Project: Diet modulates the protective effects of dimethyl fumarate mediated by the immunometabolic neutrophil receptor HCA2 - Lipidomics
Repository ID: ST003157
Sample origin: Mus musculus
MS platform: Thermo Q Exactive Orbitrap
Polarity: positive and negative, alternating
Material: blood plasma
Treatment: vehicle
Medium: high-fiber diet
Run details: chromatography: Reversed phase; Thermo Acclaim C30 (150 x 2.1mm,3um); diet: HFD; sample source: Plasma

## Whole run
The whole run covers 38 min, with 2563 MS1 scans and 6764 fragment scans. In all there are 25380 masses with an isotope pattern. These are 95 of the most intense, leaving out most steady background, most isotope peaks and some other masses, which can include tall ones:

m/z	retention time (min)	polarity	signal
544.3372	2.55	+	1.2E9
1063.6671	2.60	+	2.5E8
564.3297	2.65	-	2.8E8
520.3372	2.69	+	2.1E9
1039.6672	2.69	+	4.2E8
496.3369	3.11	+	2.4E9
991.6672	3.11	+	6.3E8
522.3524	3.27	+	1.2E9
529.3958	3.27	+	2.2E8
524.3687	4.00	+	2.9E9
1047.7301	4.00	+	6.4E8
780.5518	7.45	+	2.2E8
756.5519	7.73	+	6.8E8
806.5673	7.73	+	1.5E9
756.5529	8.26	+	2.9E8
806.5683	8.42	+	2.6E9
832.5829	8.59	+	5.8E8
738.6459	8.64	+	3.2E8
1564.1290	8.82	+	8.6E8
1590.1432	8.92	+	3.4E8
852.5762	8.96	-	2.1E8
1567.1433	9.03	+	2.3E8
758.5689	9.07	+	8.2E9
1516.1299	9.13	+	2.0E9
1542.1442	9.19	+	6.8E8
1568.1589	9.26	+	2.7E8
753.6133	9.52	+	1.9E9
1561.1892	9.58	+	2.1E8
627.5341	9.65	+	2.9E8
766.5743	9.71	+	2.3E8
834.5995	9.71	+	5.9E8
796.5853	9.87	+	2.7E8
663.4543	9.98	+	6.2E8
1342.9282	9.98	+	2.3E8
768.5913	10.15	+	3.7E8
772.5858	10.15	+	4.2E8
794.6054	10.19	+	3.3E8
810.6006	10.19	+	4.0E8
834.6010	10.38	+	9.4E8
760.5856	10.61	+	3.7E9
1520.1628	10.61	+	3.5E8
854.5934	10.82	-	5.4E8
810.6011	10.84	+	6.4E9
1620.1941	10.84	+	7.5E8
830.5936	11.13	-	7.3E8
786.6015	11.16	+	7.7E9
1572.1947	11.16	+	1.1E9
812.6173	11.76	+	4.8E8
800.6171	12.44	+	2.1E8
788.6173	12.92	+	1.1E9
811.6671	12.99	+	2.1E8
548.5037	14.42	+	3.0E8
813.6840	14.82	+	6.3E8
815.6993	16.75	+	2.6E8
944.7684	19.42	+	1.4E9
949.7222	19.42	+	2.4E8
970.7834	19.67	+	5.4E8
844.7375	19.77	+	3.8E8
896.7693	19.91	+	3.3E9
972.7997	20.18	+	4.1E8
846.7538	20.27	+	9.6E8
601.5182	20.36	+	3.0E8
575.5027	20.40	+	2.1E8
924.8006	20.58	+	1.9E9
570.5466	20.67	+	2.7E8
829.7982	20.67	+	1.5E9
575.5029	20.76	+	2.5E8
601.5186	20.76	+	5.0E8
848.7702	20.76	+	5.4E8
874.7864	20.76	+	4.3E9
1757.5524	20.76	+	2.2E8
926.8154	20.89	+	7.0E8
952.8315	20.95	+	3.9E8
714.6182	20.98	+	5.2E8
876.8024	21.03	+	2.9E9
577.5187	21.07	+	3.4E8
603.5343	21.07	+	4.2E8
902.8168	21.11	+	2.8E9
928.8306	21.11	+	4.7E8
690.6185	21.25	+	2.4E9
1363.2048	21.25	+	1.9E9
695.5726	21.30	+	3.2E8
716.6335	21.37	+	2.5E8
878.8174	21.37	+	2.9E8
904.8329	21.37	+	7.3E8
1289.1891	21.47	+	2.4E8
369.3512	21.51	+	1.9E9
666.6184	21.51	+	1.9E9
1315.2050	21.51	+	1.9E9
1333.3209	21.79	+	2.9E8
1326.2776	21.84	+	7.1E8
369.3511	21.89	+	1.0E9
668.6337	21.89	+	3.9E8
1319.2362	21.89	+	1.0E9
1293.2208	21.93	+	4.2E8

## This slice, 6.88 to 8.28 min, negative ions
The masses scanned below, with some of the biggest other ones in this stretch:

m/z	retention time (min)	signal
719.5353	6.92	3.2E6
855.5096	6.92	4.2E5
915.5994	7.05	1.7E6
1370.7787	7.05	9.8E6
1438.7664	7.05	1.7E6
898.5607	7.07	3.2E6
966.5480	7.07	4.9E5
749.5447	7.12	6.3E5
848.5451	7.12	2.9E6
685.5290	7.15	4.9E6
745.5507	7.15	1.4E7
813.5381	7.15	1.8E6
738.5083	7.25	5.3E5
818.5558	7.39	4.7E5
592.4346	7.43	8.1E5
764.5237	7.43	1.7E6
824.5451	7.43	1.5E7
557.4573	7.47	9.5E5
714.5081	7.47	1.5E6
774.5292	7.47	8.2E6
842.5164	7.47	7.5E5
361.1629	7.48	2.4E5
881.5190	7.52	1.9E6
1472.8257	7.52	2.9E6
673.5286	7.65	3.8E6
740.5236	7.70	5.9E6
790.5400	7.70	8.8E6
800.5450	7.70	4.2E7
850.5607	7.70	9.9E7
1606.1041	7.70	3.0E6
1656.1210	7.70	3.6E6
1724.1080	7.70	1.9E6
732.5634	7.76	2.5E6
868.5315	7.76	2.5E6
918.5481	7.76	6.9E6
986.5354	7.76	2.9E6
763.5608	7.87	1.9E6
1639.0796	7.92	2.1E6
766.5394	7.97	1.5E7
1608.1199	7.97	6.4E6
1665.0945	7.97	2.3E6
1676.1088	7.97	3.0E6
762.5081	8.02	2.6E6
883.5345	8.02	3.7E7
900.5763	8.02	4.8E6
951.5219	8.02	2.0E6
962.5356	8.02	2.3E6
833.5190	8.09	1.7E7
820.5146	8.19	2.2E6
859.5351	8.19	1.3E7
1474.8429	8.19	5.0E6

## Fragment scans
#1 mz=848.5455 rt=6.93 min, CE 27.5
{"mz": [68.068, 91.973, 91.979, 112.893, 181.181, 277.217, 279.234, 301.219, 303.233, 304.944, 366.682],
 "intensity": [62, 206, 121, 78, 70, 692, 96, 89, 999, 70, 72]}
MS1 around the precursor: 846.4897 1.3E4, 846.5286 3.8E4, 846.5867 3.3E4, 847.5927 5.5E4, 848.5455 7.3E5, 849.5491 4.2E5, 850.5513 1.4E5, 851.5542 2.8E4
Likely formula C46H78NO8P ([M+HCOO]-, ion C47H79NO10P-). Likely class: Glycerophospholipids.
Assigned peaks: 303.233 = C20H31O2-; 301.219 = C20H29O2-; 279.234 = C18H31O2-; 277.217 = C18H29O2-

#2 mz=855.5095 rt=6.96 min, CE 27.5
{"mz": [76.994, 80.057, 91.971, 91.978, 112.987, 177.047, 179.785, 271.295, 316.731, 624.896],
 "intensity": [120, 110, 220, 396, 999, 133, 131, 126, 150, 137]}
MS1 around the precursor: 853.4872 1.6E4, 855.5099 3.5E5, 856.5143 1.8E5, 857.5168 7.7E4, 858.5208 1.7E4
Ion formula probably C45H76O13P-. This scan alone may not settle the call. Much of the strong signal is not assigned to this ion.

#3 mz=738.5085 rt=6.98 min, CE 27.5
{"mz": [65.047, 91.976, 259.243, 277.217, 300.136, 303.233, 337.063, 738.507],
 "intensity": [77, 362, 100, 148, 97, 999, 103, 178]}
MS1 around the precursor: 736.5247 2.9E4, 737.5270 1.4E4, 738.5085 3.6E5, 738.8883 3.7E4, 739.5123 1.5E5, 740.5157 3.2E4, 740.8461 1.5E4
Likely the lipid PE 36:4 (C41H74NO8P, [M-H]-).
Assigned peaks: 738.507 = C41H73NO8P- (precursor); 303.233 = C20H31O2-; 277.217 = C18H29O2-; 259.243 = C19H31-

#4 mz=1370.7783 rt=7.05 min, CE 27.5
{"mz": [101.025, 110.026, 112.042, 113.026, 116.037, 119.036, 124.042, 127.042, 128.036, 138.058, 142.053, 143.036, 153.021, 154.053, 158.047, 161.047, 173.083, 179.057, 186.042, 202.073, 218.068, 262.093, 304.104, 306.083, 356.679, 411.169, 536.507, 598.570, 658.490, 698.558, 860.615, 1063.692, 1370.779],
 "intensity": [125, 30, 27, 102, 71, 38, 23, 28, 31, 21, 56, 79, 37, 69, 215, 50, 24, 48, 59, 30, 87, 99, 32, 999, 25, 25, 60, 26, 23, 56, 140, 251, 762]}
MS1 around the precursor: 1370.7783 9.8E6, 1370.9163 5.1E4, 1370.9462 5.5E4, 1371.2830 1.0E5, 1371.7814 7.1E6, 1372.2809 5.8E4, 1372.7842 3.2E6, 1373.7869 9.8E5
Tentatively CCCCCCCCCCCCCC=CC(O)C(COC1OC(CO)C(OC2OC(CO)C(OC3OC(CO)C(O)C(O)C3NC(C)=O)C(OC3(C(=O)O)CC(O)C(NC(=O)CO)C(C(O)C(O)CO)O3)C2O)C(O)C1O)NC(=O)CCCCCCCCCCCCCCC or a related isomer (C65H117N3O27, [M-H]-). Likely class: Sphingolipids.
Assigned peaks: 1370.779 = C65H116N3O27- (precursor); 306.083 = C11H16NO9-; 262.093 = C10H16NO7-; 218.068 = C8H12NO6-; 186.042 = C7H8NO5-; 179.057 = C6H11O6-; 161.047 = C6H9O5-; 158.047 = C6H8NO4-; 154.053 = C7H8NO3-; 143.036 = C6H7O4-; 142.053 = C6H8NO3-; 116.037 = C4H6NO3-; 101.025 = C4H5O3-
Ranked candidates for C65H117N3O27 [M-H]-: CCCCCCCCCCCCCC=CC(O)C(COC1OC(CO)C(OC2OC(CO)C(OC3OC(CO)C(O)C(O)C3NC(C)=O)C(OC3(C(=O)O)CC(O)C(NC(=O)CO)C(C(O)C(O)CO)O3)C2O)C(O)C1O)NC(=O)CCCCCCCCCCCCCCC 41%; GM2 t18:0/16:1, CCCCCCC=CCCCCCCCC(=O)NC(COC1OC(CO)C(OC2OC(CO)C(OC3OC(CO)C(O)C(O)C3NC(C)=O)C(OC3(C(=O)O)CC(O)C(NC(C)=O)C(C(O)C(O)CO)O3)C2O)C(O)C1O)C(O)C(O)CCCCCCCCCCCCCC 8%; something else 51%

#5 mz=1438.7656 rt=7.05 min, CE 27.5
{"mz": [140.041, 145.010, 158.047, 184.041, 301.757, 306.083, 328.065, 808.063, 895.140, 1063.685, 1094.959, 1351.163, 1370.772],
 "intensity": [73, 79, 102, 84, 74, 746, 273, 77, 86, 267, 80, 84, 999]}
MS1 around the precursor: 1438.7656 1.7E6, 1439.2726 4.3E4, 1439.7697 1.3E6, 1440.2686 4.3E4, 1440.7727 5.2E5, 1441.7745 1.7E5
Appears at about the same time as scan 4, and together they fit one molecule, C65H117N3O27, as [M-H]- there and [M-H+HCOONa]- here. Tentatively CCCCCCCCCCCCCC=CC(O)C(COC1OC(CO)C(OC2OC(CO)C(OC3OC(CO)C(O)C(O)C3NC(C)=O)C(OC3(C(=O)O)CC(O)C(NC(=O)CO)C(C(O)C(O)CO)O3)C2O)C(O)C1O)NC(=O)CCCCCCCCCCCCCCC or a related isomer (C65H117N3O27, [M-H+HCOONa]-). Likely class: Sphingolipids. Another ion of the same compound would help confirm this.
Assigned peaks: 184.041 = C11H6NO2-; 158.047 = C6H8NO4-

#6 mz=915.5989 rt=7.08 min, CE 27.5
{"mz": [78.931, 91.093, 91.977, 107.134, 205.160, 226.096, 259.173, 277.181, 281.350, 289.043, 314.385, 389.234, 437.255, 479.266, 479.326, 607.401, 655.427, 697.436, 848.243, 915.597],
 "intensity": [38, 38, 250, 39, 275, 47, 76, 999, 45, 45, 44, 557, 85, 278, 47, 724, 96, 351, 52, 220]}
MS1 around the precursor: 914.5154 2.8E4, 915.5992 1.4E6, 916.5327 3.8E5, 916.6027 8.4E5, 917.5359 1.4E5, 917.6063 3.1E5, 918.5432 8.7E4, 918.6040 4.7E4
Tentatively CC(C)(C)c1cc(CCC(=O)OCC(CO)(COC(=O)CCc2cc(C(C)(C)C)c(O)c(C(C)(C)C)c2)COC(=O)CCc2cc(C(C)(C)C)c(O)c(C(C)(C)C)c2)cc(C(C)(C)C)c1O or a related isomer (C56H84O10, [M-H]-). Likely class: Benzene and substituted derivatives.
Assigned peaks: 915.597 = C56H83O10- (precursor); 697.436 = C41H61O9-; 655.427 = C39H59O8-; 607.401 = C38H55O6-; 479.326 = C24H47O9-; 479.266 = C26H39O8-; 437.255 = C24H37O7-; 389.234 = C23H33O5-; 277.181 = C17H25O3-; 259.173 = C17H23O2-; 205.160 = C14H21O-
Ranked candidates for C56H84O10 [M-H]-: CC(C)(C)c1cc(CCC(=O)OCC(CO)(COC(=O)CCc2cc(C(C)(C)C)c(O)c(C(C)(C)C)c2)COC(=O)CCc2cc(C(C)(C)C)c(O)c(C(C)(C)C)c2)cc(C(C)(C)C)c1O 36%; something else 64%

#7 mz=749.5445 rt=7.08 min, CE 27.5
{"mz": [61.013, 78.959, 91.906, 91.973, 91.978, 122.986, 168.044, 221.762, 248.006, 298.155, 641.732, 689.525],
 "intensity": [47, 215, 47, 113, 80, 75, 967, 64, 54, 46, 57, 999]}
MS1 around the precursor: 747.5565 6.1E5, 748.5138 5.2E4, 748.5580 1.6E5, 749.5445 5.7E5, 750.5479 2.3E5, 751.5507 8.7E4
Likely the lipid SM 33:1;O3 (C38H77N2O7P, [M+HCOO]-).
Assigned peaks: 689.525 = C37H74N2O7P- (C2H4O2 lost); 168.044 = C4H11NO4P-; 122.986 = C2H4O4P-; 78.959 = O3P-

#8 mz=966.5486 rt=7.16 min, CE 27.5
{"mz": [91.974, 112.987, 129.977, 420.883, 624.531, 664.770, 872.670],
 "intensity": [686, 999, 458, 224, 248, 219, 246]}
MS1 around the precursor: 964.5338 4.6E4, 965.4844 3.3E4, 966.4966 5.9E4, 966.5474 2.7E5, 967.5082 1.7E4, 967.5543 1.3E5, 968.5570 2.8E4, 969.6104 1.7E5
Ion formula probably C52H82NNaO12P-. Another ion of the same compound would help confirm this.
Assigned peaks: 129.977 = CHNNaO5-; 112.987 = C4HO4-

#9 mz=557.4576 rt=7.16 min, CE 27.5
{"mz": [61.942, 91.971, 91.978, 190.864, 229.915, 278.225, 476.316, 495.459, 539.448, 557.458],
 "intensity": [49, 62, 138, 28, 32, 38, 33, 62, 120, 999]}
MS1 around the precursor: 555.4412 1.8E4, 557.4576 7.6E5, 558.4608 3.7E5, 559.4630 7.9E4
Ion formula probably C36H61O4-.

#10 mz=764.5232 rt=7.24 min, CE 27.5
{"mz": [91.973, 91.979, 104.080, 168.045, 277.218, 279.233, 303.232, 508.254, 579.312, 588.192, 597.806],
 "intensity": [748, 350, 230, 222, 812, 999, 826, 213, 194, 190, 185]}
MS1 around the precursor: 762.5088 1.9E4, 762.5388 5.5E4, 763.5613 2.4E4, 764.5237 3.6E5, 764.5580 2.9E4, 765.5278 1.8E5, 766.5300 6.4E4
Likely formula C43H76NO8P ([M-H]-, ion C43H75NO8P-). Likely class: Glycerophospholipids.
Assigned peaks: 579.312 = C31H48O8P-; 303.232 = C20H31O2-; 279.233 = C18H31O2-; 277.218 = C18H29O2-; 168.045 = C4H11NO4P-

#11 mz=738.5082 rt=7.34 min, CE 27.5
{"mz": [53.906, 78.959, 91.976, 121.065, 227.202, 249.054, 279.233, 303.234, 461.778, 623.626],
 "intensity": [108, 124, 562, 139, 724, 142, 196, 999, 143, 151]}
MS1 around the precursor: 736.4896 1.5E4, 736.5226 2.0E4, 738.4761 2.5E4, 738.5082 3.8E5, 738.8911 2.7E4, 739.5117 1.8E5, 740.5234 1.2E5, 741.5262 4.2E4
Likely formula C41H74NO8P ([M-H]-, ion C41H73NO8P-). Likely class: Glycerophospholipids.
Assigned peaks: 303.234 = C20H31O2-; 279.233 = C18H31O2-; 249.054 = C9H14O6P-; 227.202 = C14H27O2-; 121.065 = C8H9O-; 78.959 = O3P-
Ranked candidates for C41H74NO8P [M-H]-: CCC=CCC=CCC=CCC=CCCCCCCC(=O)OC(COC(=O)CCCCCCCCCCCCC)COP(=O)(O)OCCN(C)C 26%; CCC=CCC=CCC=CCC=CCCCCCCC(=O)OCC(COP(=O)(O)OCCN(C)C)OC(=O)CCCCCCCCCCCCC 20%; something else 54%

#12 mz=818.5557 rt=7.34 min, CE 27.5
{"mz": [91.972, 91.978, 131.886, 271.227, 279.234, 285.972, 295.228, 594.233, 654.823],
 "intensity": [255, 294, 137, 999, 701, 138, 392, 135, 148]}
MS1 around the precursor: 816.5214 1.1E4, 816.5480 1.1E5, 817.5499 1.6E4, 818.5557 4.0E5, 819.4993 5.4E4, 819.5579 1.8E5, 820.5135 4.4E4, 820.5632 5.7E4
A weak lead: PC 34:2;O, C42H80NO9P, [M+HCOO]-. This scan alone may not settle the call.
Assigned peaks: 295.228 = C18H31O3-; 279.234 = C18H31O2-; 271.227 = C16H31O3-

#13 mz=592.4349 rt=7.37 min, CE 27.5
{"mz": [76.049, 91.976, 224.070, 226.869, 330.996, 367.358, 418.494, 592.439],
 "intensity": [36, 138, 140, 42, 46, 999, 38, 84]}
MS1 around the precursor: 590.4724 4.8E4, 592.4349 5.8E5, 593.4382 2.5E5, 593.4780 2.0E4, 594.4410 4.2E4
Ion formula probably C31H63NO7P-.
Assigned peaks: 592.439 = C31H63NO7P- (precursor); 367.358 = C24H47O2-; 224.070 = C7H15NO5P-
Ranked candidates for C31H64NO7P [M-H]-: CCCCCCCCCCCCCCCCCCCCCCCC(=O)OCC(O)COP(=O)(O)OCCN(C)C 42%; something else 58%

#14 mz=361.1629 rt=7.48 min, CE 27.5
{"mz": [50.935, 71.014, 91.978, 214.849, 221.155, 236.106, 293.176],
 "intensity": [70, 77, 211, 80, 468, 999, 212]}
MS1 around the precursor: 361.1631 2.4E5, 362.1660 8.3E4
Fragments with one fitting formula: 71.014 C3H3O2-. Candidate ion formulas, none certain: C20H25O6-, score 0.18. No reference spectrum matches.

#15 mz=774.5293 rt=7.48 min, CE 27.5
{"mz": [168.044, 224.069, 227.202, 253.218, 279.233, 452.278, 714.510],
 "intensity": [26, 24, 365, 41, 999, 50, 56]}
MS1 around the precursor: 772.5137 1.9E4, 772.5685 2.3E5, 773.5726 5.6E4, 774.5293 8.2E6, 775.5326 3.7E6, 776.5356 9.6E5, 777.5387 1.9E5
Level 3: PC 14:0_18:2 | C40H76NO8P | [M+HCOO]-.
Assigned peaks: 714.510 = C39H73NO8P- (C2H4O2 lost); 452.278 = C21H43NO7P-; 279.233 = C18H31O2-; 253.218 = C16H29O2-; 227.202 = C14H27O2-

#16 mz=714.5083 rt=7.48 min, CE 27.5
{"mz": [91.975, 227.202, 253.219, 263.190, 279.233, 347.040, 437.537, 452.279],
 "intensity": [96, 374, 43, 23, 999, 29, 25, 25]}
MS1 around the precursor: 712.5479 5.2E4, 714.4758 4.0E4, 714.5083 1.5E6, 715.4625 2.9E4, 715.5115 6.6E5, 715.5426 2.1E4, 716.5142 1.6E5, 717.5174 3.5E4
Likely formula C39H74NO8P ([M-H]-, ion C39H73NO8P-). Likely class: Glycerophospholipids.
Assigned peaks: 279.233 = C18H31O2-; 253.219 = C16H29O2-; 227.202 = C14H27O2-
Ranked candidates for C39H74NO8P [M-H]-: CCCCCC=CCC=CCCCCCCCC(=O)OC(COC(=O)CCCCCCCCCCCCC)COP(=O)(O)OCCN(C)C 26%; CCCCCC=CCC=CCCCCCCCC(=O)OCC(COP(=O)(O)OCCN(C)C)OC(=O)CCCCCCCCCCCCC 22%; something else 52%

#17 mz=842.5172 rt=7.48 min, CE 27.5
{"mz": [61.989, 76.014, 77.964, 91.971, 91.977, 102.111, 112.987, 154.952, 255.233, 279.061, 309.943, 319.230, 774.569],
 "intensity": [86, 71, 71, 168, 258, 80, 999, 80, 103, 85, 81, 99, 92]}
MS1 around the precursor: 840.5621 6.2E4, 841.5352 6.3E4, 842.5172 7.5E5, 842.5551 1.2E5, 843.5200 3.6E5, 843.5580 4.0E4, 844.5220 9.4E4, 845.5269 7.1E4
Appears at about the same time as scan 15, and the two masses fit one molecule, C40H76NO8P, as [M+HCOO]- there and [M+HCOO+HCOONa]- here. That would make the ion C42H78NNaO12P-.
Assigned peaks: 319.230 = C20H31O3-; 255.233 = C16H31O2-; 154.952 = C3HNaO4P-

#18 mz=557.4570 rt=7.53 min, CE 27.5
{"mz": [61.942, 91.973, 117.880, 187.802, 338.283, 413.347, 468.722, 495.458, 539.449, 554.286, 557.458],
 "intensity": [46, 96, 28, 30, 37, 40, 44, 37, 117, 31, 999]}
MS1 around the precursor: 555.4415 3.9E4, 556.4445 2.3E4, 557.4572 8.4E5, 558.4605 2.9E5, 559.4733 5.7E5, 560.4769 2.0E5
Ion formula probably C36H61O4-.

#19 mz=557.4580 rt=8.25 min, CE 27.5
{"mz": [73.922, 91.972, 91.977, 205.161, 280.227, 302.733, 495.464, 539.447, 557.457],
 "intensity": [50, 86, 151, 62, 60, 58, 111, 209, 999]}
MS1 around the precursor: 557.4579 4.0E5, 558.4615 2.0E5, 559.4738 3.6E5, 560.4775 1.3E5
The ion is C36H61O4-. This scan alone may not settle the call.

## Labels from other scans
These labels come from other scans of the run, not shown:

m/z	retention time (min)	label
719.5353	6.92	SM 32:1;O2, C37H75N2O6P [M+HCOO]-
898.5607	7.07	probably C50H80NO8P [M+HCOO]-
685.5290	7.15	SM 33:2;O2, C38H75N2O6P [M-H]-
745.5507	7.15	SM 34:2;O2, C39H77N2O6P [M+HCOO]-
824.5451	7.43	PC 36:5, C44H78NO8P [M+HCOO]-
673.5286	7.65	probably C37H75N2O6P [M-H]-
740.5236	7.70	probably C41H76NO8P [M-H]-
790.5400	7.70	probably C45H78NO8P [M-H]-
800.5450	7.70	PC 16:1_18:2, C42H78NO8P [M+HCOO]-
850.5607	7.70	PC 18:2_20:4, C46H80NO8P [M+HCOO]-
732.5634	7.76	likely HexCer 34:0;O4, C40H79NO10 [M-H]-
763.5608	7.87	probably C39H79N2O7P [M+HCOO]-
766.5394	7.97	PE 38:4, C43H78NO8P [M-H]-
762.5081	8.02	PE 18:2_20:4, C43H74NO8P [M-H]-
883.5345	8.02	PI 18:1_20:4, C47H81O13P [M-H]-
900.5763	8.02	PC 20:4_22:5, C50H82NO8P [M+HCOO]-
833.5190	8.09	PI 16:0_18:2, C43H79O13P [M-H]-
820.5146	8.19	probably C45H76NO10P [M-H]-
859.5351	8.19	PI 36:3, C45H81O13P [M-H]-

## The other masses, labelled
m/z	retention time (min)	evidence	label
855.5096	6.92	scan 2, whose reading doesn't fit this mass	unassigned
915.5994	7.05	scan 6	tentatively CC(C)(C)c1cc(CCC(=O)OCC(CO)(COC(=O)CCc2cc(C(C)(C)C)c(O)c(C(C)(C)C)c2)COC(=O)CCc2cc(C(C)(C)C)c(O)c(C(C)(C)C)c2)cc(C(C)(C)C)c1O or an isomer, C56H84O10 [M-H]-, usually a lab contaminant
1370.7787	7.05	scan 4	tentatively CCCCCCCCCCCCCC=CC(O)C(COC1OC(CO)C(OC2OC(CO)C(OC3OC(CO)C(O)C(O)C3NC(C)=O)C(OC3(C(=O)O)CC(O)C(NC(=O)CO)C(C(O)C(O)CO)O3)C2O)C(O)C1O)NC(=O)CCCCCCCCCCCCCCC or an isomer, C65H117N3O27 [M-H]-
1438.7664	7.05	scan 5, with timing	probably [M-H+HCOONa]- of the molecule that gives 1370.7787 (C65H117N3O27)
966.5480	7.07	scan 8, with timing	probably [M+HCOO+HCOONa]- of the molecule that gives 898.5607 (C50H80NO8P)
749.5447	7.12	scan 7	likely SM 33:1;O3, C38H77N2O7P [M+HCOO]-
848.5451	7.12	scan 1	probably C46H78NO8P [M+HCOO]-
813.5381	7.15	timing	probably [M+HCOO+HCOONa]- of the molecule that gives 745.5507 (SM 34:2;O2)
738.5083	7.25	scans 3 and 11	likely PE 36:4, C41H74NO8P [M-H]-
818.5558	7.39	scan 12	tentatively PC 34:2;O, C42H80NO9P [M+HCOO]-
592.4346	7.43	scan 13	tentatively C31H63NO7P-
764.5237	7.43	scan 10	probably C43H76NO8P [M-H]-
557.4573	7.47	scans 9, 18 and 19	tentatively C36H61O4-
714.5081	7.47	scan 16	probably C39H74NO8P [M-H]-
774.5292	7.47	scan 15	PC 14:0_18:2, C40H76NO8P [M+HCOO]-
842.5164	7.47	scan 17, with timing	probably [M+HCOO+HCOONa]- of the molecule that gives 774.5292 (PC 14:0_18:2)
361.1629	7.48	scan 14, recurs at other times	unassigned (perhaps background, or a peak's tail)
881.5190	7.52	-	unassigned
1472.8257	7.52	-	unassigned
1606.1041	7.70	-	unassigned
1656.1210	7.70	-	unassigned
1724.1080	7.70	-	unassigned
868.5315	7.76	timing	probably [M+HCOO+HCOONa]- of the molecule that gives 800.5450 (PC 16:1_18:2)
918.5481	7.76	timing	probably [M+HCOO+HCOONa]- of the molecule that gives 850.5607 (PC 18:2_20:4)
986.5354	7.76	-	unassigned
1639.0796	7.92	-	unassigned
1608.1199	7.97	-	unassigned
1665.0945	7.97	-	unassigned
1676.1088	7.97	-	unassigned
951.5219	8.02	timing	probably [M-H+HCOONa]- of the molecule that gives 883.5345 (PI 18:1_20:4)
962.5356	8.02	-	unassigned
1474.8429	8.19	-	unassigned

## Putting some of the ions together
- At 7.05 min, 2 masses probably come from one molecule, tentatively CCCCCCCCCCCCCC=CC(O)C(COC1OC(CO)C(OC2OC(CO)C(OC3OC(CO)C(O)C(O)C3NC(C)=O)C(OC3(C(=O)O)CC(O)C(NC(=O)CO)C(C(O)C(O)CO)O3)C2O)C(O)C1O)NC(=O)CCCCCCCCCCCCCCC or an isomer (C65H117N3O27): 1370.7787 [M-H]- and 1438.7664 [M-H+HCOONa]-.
- At 7.07 min, 2 masses probably come from one molecule, C50H80NO8P: 898.5607 [M+HCOO]- and 966.5480 [M+HCOO+HCOONa]-.
- At 7.15 min, 2 masses probably come from one molecule, SM 34:2;O2 (C39H77N2O6P): 745.5507 [M+HCOO]- and 813.5381 [M+HCOO+HCOONa]-.
- At 7.47 min, 2 masses probably come from one molecule, PC 14:0_18:2 (C40H76NO8P): 774.5292 [M+HCOO]- and 842.5164 [M+HCOO+HCOONa]-.
- At 7.70 min, 2 masses probably come from one molecule, PC 18:2_20:4 (C46H80NO8P): 850.5607 [M+HCOO]- and 918.5481 [M+HCOO+HCOONa]-.
- At 7.70 min, 2 masses probably come from one molecule, PC 16:1_18:2 (C42H78NO8P): 800.5450 [M+HCOO]- and 868.5315 [M+HCOO+HCOONa]-.
- At 8.02 min, 2 masses probably come from one molecule, PI 18:1_20:4 (C47H81O13P): 883.5345 [M-H]- and 951.5219 [M-H+HCOONa]-.